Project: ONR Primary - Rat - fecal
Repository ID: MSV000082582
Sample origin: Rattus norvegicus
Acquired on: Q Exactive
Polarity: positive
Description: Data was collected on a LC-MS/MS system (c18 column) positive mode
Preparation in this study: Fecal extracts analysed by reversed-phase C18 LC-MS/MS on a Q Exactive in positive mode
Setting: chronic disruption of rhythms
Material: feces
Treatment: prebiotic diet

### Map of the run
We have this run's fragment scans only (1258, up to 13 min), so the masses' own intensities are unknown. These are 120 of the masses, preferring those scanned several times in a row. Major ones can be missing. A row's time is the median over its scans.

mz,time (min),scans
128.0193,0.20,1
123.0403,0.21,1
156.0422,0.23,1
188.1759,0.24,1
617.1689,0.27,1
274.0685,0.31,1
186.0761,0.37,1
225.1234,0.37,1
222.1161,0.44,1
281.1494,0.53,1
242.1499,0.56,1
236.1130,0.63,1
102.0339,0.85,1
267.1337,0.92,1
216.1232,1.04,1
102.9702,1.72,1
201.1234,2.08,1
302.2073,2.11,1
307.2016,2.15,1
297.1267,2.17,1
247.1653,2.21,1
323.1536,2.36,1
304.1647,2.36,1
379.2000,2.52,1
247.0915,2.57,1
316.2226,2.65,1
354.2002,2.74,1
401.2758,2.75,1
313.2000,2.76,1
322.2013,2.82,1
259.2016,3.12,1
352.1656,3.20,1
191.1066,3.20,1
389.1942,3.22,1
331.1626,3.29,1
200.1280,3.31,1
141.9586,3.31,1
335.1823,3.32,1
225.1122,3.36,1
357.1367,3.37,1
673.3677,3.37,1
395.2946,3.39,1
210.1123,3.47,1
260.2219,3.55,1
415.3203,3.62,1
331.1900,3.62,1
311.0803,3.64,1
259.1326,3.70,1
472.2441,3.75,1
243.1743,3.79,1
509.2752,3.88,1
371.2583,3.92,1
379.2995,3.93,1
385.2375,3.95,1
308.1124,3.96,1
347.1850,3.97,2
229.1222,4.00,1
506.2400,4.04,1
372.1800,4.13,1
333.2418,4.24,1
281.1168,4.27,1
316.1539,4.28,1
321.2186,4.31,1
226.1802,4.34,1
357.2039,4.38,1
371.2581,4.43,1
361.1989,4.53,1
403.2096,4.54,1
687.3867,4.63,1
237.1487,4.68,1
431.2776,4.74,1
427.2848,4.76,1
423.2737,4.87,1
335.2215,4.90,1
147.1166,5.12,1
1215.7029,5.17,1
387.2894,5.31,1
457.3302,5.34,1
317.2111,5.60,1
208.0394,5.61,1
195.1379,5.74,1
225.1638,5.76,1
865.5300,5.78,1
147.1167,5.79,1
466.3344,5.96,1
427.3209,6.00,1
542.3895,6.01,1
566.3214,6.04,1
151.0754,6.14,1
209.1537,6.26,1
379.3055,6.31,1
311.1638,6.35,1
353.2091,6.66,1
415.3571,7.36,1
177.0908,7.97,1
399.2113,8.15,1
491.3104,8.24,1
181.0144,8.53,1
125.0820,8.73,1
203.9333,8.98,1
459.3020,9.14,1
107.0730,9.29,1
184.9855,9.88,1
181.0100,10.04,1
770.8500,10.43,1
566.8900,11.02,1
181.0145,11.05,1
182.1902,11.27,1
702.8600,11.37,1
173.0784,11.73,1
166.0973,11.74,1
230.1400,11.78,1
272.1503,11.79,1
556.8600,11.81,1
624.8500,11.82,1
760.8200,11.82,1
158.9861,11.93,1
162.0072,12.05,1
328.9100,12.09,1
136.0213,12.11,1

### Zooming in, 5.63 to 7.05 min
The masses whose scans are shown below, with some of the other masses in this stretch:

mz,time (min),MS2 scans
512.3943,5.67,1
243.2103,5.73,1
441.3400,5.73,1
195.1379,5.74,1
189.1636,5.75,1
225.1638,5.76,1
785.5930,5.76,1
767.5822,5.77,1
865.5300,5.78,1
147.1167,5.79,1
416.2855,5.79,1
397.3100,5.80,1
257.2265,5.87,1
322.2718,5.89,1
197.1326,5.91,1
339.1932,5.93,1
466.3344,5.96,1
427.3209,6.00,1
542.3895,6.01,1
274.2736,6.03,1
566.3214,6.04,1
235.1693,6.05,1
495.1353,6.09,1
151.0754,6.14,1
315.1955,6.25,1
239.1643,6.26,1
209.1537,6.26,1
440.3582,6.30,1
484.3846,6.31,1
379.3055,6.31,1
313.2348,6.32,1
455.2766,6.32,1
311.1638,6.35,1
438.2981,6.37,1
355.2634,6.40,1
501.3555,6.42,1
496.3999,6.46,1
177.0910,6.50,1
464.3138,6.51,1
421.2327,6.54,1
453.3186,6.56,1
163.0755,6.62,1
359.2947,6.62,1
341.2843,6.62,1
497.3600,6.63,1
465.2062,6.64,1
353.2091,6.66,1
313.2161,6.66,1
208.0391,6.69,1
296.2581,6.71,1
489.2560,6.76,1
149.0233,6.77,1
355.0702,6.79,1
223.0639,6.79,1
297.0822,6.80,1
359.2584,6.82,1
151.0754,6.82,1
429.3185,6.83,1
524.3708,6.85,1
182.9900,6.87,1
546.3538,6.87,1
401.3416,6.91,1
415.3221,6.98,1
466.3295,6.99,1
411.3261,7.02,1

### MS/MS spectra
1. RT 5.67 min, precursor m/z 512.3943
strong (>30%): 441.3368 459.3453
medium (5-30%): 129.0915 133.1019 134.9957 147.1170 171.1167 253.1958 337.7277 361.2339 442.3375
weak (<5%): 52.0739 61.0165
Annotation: Likely CC(CCC(=O)OCCCCCO)C1CCC2C3C(O)CC4CC(O)CCC4(C)C3CC(O)C12C or a close isomer (C29H50O6, [M+NH4]+). Estimated probability 0.72. Class: Steroids and steroid derivatives.
Peak formulas, by exact mass: 129.0915: C7H13O2+; 133.1019: C10H13+; 147.1170: C11H15+; 171.1167: C13H15+; 253.1958: C19H25+; 441.3368: C29H45O3+
Structure candidates for C29H50O6 [M+NH4]+, most likely first: 0.20 CC(CCC(=O)OCCCCCO)C1CCC2C3C(O)CC4CC(O)CCC4(C)C3CC(O)C12C; 0.07 CC(C)C(CCC(C)C1CC(O)C2C3CC(O)C4(O)CC(O)CCC4(C)C3CCC12C)CC(=O)O; 0.04 CC(CCC(C)(O)C(C)CC(=O)O)C1CCC2C3C(O)CC4CC(O)CCC4(C)C3CC(O)C12C; 0.69 none of these

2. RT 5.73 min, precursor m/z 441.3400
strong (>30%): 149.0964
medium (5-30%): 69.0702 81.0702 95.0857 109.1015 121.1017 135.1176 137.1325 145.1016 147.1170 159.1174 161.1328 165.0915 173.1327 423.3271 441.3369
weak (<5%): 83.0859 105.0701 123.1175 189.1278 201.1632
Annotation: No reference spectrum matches. Ranked ion formulas (unconfirmed): C26H49O3S+, score 0.59. Assuming C26H49O3S+: peaks explained: 201.1632 C15H21+, 189.1278 C13H17O+, 173.1327 C13H17+, 165.0915 C10H13O2+, 161.1328 C12H17+, 159.1174 C12H15+, 149.0964 C10H13O+, 147.1170 C11H15+, 145.1016 C11H13+, 137.1325 C10H17+, 135.1176 C10H15+, 123.1175 C9H15+, 121.1017 C9H13+, 109.1015 C8H13+, 105.0701 C8H9+, 95.0857 C7H11+, 83.0859 C6H11+, 81.0702 C6H9+, 69.0702 C5H9+.

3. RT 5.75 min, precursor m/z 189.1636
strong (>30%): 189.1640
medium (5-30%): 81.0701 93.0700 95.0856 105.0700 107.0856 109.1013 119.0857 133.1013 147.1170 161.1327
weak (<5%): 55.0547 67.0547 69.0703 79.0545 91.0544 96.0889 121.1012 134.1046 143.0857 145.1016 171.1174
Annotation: The ion is C14H21+. Estimated probability 1.00.
Peak formulas, by exact mass: 55.0547: C4H7+; 67.0547: C5H7+; 69.0703: C5H9+; 79.0545: C6H7+; 81.0701: C6H9+; 91.0544: C7H7+ (loss of C7H14); 93.0700: C7H9+ (loss of C7H12); 95.0856: C7H11+ (loss of C7H10); 105.0700: C8H9+ (loss of C6H12); 107.0856: C8H11+ (loss of C6H10); 109.1013: C8H13+ (loss of C6H8); 119.0857: C9H11+ (loss of C5H10); 121.1012: C9H13+ (loss of C5H8); 133.1013: C10H13+ (loss of C4H8); 145.1016: C11H13+ (loss of C3H8); 147.1170: C11H15+ (loss of C3H6); 161.1327: C12H17+ (loss of C2H4); 189.1640: C14H21+ precursor

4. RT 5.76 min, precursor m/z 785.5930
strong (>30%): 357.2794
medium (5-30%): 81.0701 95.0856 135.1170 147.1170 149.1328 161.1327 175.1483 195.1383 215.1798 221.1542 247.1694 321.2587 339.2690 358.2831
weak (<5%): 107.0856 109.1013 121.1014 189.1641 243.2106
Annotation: The ion is C48H81O8+. Estimated probability 1.00.
Peak formulas, by exact mass: 81.0701: C6H9+; 95.0856: C7H11+; 107.0856: C8H11+; 109.1013: C8H13+; 121.1014: C9H13+; 135.1170: C10H15+; 147.1170: C11H15+; 149.1328: C11H17+; 161.1327: C12H17+; 175.1483: C13H19+; 189.1641: C14H21+; 195.1383: C12H19O2+; 215.1798: C16H23+; 221.1542: C14H21O2+; 243.2106: C18H27+; 247.1694: C16H23O2+; 321.2587: C24H33+; 339.2690: C24H35O+; 357.2794: C24H37O2+

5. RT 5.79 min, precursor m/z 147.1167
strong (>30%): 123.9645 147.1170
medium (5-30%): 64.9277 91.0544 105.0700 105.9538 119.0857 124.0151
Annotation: Ion formula probably C11H15+. Much of the strong signal is not assigned to this ion.

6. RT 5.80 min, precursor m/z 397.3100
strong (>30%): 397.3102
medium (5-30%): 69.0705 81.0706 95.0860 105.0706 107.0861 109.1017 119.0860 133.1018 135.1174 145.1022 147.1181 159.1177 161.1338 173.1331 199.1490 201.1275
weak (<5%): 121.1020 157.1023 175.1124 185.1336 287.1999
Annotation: The ion is C27H41O2+. Estimated probability 1.00.
Peak formulas, by exact mass: 69.0705: C5H9+; 81.0706: C6H9+; 95.0860: C7H11+; 105.0706: C8H9+; 107.0861: C8H11+; 109.1017: C8H13+; 119.0860: C9H11+; 121.1020: C9H13+; 133.1018: C10H13+; 135.1174: C10H15+; 145.1022: C11H13+; 157.1023: C12H13+; 159.1177: C12H15+; 173.1331: C13H17+; 175.1124: C12H15O+; 185.1336: C14H17+; 199.1490: C15H19+; 201.1275: C14H17O+; 287.1999: C19H27O2+; 397.3102: C27H41O2+ precursor
Structure candidates for C27H44O4 [M+H-2H2O]+, most likely first: 0.10 3beta,7alpha-Dihydroxy-5-cholestenoate, CC(CCCC(C)C1CCC2C3C(O)C=C4CC(O)CCC4(C)C3CCC12C)C(=O)O; 0.90 none of these

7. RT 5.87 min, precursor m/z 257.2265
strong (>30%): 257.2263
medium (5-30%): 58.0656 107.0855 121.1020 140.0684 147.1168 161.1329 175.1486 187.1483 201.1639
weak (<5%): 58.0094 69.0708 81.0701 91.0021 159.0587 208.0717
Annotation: Ion formula probably C19H29+. Estimated probability 0.52.
Peak formulas, by exact mass: 69.0708: C5H9+; 81.0701: C6H9+; 107.0855: C8H11+; 121.1020: C9H13+; 147.1168: C11H15+; 161.1329: C12H17+ (loss of C7H12); 175.1486: C13H19+ (loss of C6H10); 187.1483: C14H19+ (loss of C5H10); 201.1639: C15H21+ (loss of C4H8); 257.2263: C19H29+ precursor

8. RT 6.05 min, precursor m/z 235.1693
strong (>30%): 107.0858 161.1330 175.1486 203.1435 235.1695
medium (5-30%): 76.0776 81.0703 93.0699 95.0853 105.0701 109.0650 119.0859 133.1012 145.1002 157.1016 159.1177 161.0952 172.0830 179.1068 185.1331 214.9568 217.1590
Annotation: The ion is C15H23O2+. Estimated probability 1.00.
Peak formulas, by exact mass: 81.0703: C6H9+; 93.0699: C7H9+; 95.0853: C7H11+; 105.0701: C8H9+; 107.0858: C8H11+; 109.0650: C7H9O+; 119.0859: C9H11+; 133.1012: C10H13+; 157.1016: C12H13+; 159.1177: C12H15+ (loss of C3H8O2); 161.1330: C12H17+ (loss of C3H6O2); 175.1486: C13H19+ (loss of C2H4O2); 179.1068: C11H15O2+ (loss of C4H8); 185.1331: C14H17+; 203.1435: C14H19O+ (loss of CH4O); 217.1590: C15H21O+ (loss of H2O); 235.1695: C15H23O2+ precursor

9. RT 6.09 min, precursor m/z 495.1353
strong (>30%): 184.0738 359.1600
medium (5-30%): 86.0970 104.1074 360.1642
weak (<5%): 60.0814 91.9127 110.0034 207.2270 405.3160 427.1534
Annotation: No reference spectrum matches. Formula: undetermined. Small ions: 104.1074 C5H14NO+, 86.0970 C5H12N+.

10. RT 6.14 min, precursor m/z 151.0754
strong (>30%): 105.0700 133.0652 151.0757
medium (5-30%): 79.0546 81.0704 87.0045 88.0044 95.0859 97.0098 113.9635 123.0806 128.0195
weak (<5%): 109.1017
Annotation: C9H11O2+; most likely C9H10O2 as [M+H]+. No structure assigned. Estimated probability 0.98.
Peak formulas, by exact mass: 79.0546: C6H7+ (loss of C3H4O2); 81.0704: C6H9+ (loss of C3H2O2); 95.0859: C7H11+ (loss of C2O2); 105.0700: C8H9+ (loss of CH2O2); 123.0806: C8H11O+ (loss of CO); 133.0652: C9H9O+ (loss of H2O); 151.0757: C9H11O2+ precursor

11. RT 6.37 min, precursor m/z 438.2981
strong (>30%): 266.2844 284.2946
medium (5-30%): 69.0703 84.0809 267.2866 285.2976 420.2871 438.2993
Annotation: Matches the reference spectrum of LPE O-16:1: C21H44NO6P, ion [M+H]+. The chain is known only by its carbons and double bonds.
Peak formulas, by exact mass: 84.0809: C5H10N+; 266.2844: C18H36N+; 284.2946: C18H38NO+; 420.2871: C21H43NO5P+ (loss of H2O); 438.2993: C21H45NO6P+ precursor

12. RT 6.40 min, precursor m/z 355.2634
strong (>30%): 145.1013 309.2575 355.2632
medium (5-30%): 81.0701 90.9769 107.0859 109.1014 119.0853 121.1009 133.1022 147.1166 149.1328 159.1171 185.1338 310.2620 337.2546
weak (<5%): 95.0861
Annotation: The ion is C24H35O2+. Estimated probability 1.00.
Peak formulas, by exact mass: 81.0701: C6H9+; 95.0861: C7H11+; 107.0859: C8H11+; 109.1014: C8H13+; 119.0853: C9H11+; 121.1009: C9H13+; 133.1022: C10H13+; 145.1013: C11H13+; 147.1166: C11H15+; 149.1328: C11H17+; 159.1171: C12H15+; 309.2575: C23H33+ (loss of CH2O2); 355.2632: C24H35O2+ precursor

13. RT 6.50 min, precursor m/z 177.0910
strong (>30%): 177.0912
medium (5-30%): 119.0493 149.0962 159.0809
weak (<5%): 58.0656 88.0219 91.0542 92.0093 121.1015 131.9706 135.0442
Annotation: The ion is C11H13O2+. Estimated probability 1.00.
Peak formulas, by exact mass: 91.0542: C7H7+ (loss of C4H6O2); 119.0493: C8H7O+ (loss of C3H6O); 121.1015: C9H13+ (loss of C2O2); 135.0442: C8H7O2+ (loss of C3H6); 149.0962: C10H13O+ (loss of CO); 159.0809: C11H11O+ (loss of H2O); 177.0912: C11H13O2+ precursor

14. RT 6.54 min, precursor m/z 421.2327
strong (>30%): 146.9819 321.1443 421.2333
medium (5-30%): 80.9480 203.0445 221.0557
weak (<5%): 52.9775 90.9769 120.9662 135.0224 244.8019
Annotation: C18H39NaO7P+; most likely C18H39O7P as [M+Na]+. No structure assigned. Estimated probability 0.98.
Peak formulas, by exact mass: 146.9819: C2H5NaO4P+; 203.0445: C6H13NaO4P+; 221.0557: C6H15NaO5P+; 321.1443: C12H27NaO6P+; 421.2333: C18H39NaO7P+ precursor
Structure candidates for C18H39O7P [M+Na]+, most likely first: 0.17 Tri(butoxyethyl)phosphate, CCCCOCCOP(=O)(OCCOCCCC)OCCOCCCC; 0.83 none of these

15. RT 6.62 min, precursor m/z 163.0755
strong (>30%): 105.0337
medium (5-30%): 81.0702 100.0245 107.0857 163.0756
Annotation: The ion is C10H11O2+. Estimated probability 0.98.
Peak formulas, by exact mass: 81.0702: C6H9+ (loss of C4H2O2); 105.0337: C7H5O+ (loss of C3H6O); 107.0857: C8H11+ (loss of C2O2); 163.0756: C10H11O2+ precursor

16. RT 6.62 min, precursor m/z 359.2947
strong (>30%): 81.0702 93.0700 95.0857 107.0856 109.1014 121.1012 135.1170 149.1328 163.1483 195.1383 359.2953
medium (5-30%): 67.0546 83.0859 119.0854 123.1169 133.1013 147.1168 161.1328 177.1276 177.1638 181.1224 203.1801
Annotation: Lithocholic acid, C24H40O3, [M+H-H2O]+, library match (level 2). SMILES CC(CCC(=O)O)C1CCC2C3CCC4CC(O)CCC4(C)C3CCC12C.
Peak formulas, by exact mass: 67.0546: C5H7+; 81.0702: C6H9+; 83.0859: C6H11+; 93.0700: C7H9+; 95.0857: C7H11+; 107.0856: C8H11+; 109.1014: C8H13+; 119.0854: C9H11+; 121.1012: C9H13+; 123.1169: C9H15+; 133.1013: C10H13+; 135.1170: C10H15+; 147.1168: C11H15+; 149.1328: C11H17+; 161.1328: C12H17+; 163.1483: C12H19+; 177.1276: C12H17O+; 177.1638: C13H21+; 181.1224: C11H17O2+; 195.1383: C12H19O2+; 203.1801: C15H23+; 359.2953: C24H39O2+ precursor

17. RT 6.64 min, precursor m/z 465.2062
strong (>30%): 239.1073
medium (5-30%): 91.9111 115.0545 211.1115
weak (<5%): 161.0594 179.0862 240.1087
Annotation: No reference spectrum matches. Ranked ion formulas (unconfirmed): C31H29O4+, score 0.71; C19H33N2O11+, score 0.16. Top candidate: [M+H]+ of C31H28O4. Assuming C31H29O4+: fragment formulas: 239.1073 C16H15O2+, 211.1115 C15H15O+, 179.0862 C14H11+, 161.0594 C10H9O2+, 115.0545 C9H7+.

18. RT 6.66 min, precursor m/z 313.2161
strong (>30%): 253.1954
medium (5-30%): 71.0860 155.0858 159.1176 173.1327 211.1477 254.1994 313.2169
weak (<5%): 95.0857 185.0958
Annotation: The ion is C21H29O2+. Estimated probability 1.00.
Peak formulas, by exact mass: 71.0860: C5H11+; 95.0857: C7H11+; 155.0858: C12H11+; 159.1176: C12H15+; 173.1327: C13H17+; 185.0958: C13H13O+; 211.1477: C16H19+; 253.1954: C19H25+ (loss of C2H4O2); 313.2169: C21H29O2+ precursor

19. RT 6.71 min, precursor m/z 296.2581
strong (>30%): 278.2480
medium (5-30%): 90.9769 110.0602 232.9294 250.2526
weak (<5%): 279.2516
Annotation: C18H34NO2+; most likely C18H33NO2 as [M+H]+. No structure assigned. Estimated probability 0.83.
Peak formulas, by exact mass: 110.0602: C6H8NO+; 250.2526: C17H32N+ (loss of CH2O2); 278.2480: C18H32NO+ (loss of H2O)

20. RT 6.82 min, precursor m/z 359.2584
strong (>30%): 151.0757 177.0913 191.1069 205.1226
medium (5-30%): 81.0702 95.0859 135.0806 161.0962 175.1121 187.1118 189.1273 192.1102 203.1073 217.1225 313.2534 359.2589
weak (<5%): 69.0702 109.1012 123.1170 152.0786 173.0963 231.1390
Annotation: The ion is C23H35O3+. Estimated probability 1.00.
Peak formulas, by exact mass: 69.0702: C5H9+; 81.0702: C6H9+; 95.0859: C7H11+; 109.1012: C8H13+; 123.1170: C9H15+; 135.0806: C9H11O+; 151.0757: C9H11O2+; 161.0962: C11H13O+; 173.0963: C12H13O+; 175.1121: C12H15O+; 177.0913: C11H13O2+; 187.1118: C13H15O+; 189.1273: C13H17O+; 191.1069: C12H15O2+; 203.1073: C13H15O2+; 205.1226: C13H17O2+; 217.1225: C14H17O2+; 231.1390: C15H19O2+; 313.2534: C22H33O+ (loss of CH2O2); 359.2589: C23H35O3+ precursor

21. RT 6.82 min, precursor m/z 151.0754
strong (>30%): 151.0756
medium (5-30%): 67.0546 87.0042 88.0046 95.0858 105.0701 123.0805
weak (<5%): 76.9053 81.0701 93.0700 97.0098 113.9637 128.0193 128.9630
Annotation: The ion is C9H11O2+. Estimated probability 1.00.
Peak formulas, by exact mass: 67.0546: C5H7+ (loss of C4H4O2); 81.0701: C6H9+ (loss of C3H2O2); 93.0700: C7H9+ (loss of C2H2O2); 95.0858: C7H11+ (loss of C2O2); 105.0701: C8H9+ (loss of CH2O2); 123.0805: C8H11O+ (loss of CO); 151.0756: C9H11O2+ precursor

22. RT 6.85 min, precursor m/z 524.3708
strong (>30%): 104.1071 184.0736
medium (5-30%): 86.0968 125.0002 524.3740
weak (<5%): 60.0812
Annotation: LPC 18:0, C26H54NO7P, [M+H]+; lysophosphatidylcholine by its class-specific fragments. The spectrum gives chain length, not branching or attachment site.
Peak formulas, by exact mass: 60.0812: C3H10N+; 86.0968: C5H12N+; 104.1071: C5H14NO+; 125.0002: C2H6O4P+; 184.0736: C5H15NO4P+; 524.3740: C26H55NO7P+ precursor

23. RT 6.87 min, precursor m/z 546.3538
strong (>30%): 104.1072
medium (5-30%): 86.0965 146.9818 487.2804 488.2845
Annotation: Elutes with scan 22, and the two masses fit one molecule, C26H54NO7P, as [M+H]+ there and [M+Na]+ here. So this ion is probably C26H54NNaO7P+.
Peak formulas, by exact mass: 86.0965: C5H12N+; 104.1072: C5H14NO+; 146.9818: C2H5NaO4P+; 487.2804: C23H45NaO7P+ (loss of C3H9N)

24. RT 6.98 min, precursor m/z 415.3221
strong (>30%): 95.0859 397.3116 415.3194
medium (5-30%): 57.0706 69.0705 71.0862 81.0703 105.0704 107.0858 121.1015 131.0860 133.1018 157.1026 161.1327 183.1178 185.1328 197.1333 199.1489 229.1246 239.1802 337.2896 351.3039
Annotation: The ion is C27H43O3+. Estimated probability 1.00.
Peak formulas, by exact mass: 57.0706: C4H9+; 69.0705: C5H9+; 71.0862: C5H11+; 81.0703: C6H9+; 95.0859: C7H11+; 105.0704: C8H9+; 107.0858: C8H11+; 121.1015: C9H13+; 131.0860: C10H11+; 133.1018: C10H13+; 161.1327: C12H17+; 183.1178: C14H15+; 185.1328: C14H17+; 197.1333: C15H17+; 199.1489: C15H19+; 239.1802: C18H23+; 337.2896: C25H37+ (loss of C2H6O3); 351.3039: C26H39+ (loss of CH2O2 + H2O); 397.3116: C27H41O2+ (loss of H2O); 415.3194: C27H43O3+ precursor

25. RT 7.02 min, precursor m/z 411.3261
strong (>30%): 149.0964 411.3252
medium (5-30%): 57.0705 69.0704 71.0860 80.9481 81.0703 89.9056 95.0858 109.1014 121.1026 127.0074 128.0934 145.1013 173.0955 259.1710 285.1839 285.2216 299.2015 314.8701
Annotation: The ion is C28H43O2+. Estimated probability 0.91.
Peak formulas, by exact mass: 57.0705: C4H9+; 69.0704: C5H9+; 71.0860: C5H11+; 81.0703: C6H9+; 95.0858: C7H11+; 109.1014: C8H13+; 145.1013: C11H13+; 149.0964: C10H13O+; 173.0955: C12H13O+; 285.2216: C20H29O+; 299.2015: C20H27O2+; 411.3252: C28H43O2+ precursor
Structure candidates for C28H42O2 [M+H]+, most likely first: 0.14 CC(C)C(C)C=CC(C)C1CC(=O)C2=C3CCC4CC(=O)CCC4(C)C3CCC21C; 0.03 CC(C)C(C)C=CC(C)C1CCC2=C3C(=O)C=C4CC(O)CCC4(C)C3CCC21C; 0.83 none of these

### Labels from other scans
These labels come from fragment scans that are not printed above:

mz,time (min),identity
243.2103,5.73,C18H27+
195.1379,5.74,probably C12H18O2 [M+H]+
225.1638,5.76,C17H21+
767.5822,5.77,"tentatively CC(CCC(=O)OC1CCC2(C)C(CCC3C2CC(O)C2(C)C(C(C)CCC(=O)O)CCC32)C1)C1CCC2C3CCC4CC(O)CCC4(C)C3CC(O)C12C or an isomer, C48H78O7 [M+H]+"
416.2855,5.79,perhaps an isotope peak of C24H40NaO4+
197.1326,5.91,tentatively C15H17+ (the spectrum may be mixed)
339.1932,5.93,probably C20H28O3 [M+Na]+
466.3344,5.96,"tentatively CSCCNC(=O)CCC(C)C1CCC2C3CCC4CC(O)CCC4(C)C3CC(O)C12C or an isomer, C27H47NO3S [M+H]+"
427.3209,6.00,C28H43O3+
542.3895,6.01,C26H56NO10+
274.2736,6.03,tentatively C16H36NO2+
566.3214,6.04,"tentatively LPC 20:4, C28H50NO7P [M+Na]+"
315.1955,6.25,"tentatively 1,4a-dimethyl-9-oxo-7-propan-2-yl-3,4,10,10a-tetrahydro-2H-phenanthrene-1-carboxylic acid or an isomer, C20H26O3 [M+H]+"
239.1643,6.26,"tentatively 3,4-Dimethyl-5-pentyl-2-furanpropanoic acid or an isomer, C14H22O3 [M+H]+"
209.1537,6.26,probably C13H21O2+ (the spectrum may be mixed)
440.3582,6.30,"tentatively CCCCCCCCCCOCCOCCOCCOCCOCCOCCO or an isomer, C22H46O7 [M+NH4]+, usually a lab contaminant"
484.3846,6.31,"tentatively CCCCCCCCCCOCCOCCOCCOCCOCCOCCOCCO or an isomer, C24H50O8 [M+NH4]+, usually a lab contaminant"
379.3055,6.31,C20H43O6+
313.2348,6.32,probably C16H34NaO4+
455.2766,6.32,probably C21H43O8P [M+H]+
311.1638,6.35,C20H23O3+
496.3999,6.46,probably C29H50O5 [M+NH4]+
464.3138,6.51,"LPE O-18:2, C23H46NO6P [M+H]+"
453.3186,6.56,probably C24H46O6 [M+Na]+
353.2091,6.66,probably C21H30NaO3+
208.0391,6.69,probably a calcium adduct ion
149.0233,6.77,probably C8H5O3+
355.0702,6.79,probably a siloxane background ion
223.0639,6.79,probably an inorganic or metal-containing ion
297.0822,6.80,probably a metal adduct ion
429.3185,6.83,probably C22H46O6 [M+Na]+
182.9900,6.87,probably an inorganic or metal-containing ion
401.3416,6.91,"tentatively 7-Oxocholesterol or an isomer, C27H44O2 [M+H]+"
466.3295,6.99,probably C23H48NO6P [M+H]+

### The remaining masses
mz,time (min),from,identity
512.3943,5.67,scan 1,"likely CC(CCC(=O)OCCCCCO)C1CCC2C3C(O)CC4CC(O)CCC4(C)C3CC(O)C12C or an isomer, C29H50O6 [M+NH4]+"
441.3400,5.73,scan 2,unassigned
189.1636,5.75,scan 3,C14H21+
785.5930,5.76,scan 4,C48H81O8+
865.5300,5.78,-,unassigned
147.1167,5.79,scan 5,tentatively C11H15+ (the spectrum may be mixed)
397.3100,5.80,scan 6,C27H41O2+
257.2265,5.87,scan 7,tentatively C19H29+
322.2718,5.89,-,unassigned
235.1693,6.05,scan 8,C15H23O2+
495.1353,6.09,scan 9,unassigned
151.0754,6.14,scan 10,probably C9H10O2 [M+H]+
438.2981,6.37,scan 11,"putatively LPE O-16:1, C21H44NO6P [M+H]+"
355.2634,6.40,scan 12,C24H35O2+
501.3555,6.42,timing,probably [M+Na]+ of the molecule that gives 496.3999 (C29H50O5)
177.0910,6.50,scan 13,C11H13O2+
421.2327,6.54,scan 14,probably C18H39O7P [M+Na]+
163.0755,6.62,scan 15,C10H11O2+
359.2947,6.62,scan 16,"putatively Lithocholic acid, C24H40O3 [M+H-H2O]+"
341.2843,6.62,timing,probably [M+H-2H2O]+ of the molecule that gives 359.2947 (putatively Lithocholic acid)
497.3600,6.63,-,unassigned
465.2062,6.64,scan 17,unassigned
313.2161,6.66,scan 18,C21H29O2+
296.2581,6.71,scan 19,probably C18H33NO2 [M+H]+
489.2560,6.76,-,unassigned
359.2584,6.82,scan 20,C23H35O3+
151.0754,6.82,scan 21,C9H11O2+
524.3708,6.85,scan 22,"LPC 18:0, C26H54NO7P [M+H]+"
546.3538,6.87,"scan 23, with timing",probably [M+Na]+ of the molecule that gives 524.3708 (LPC 18:0)
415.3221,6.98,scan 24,C27H43O3+
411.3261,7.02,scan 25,C28H43O2+

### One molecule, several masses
- At 6.46 min, 2 masses probably come from one molecule, C29H50O5: 496.3999 [M+NH4]+ and 501.3555 [M+Na]+.
- At 6.62 min, 2 masses probably come from one molecule, putatively Lithocholic acid (C24H40O3): 359.2947 [M+H-H2O]+ and 341.2843 [M+H-2H2O]+.
- At 6.85 min, 2 masses probably come from one molecule, LPC 18:0 (C26H54NO7P): 524.3708 [M+H]+ and 546.3538 [M+Na]+.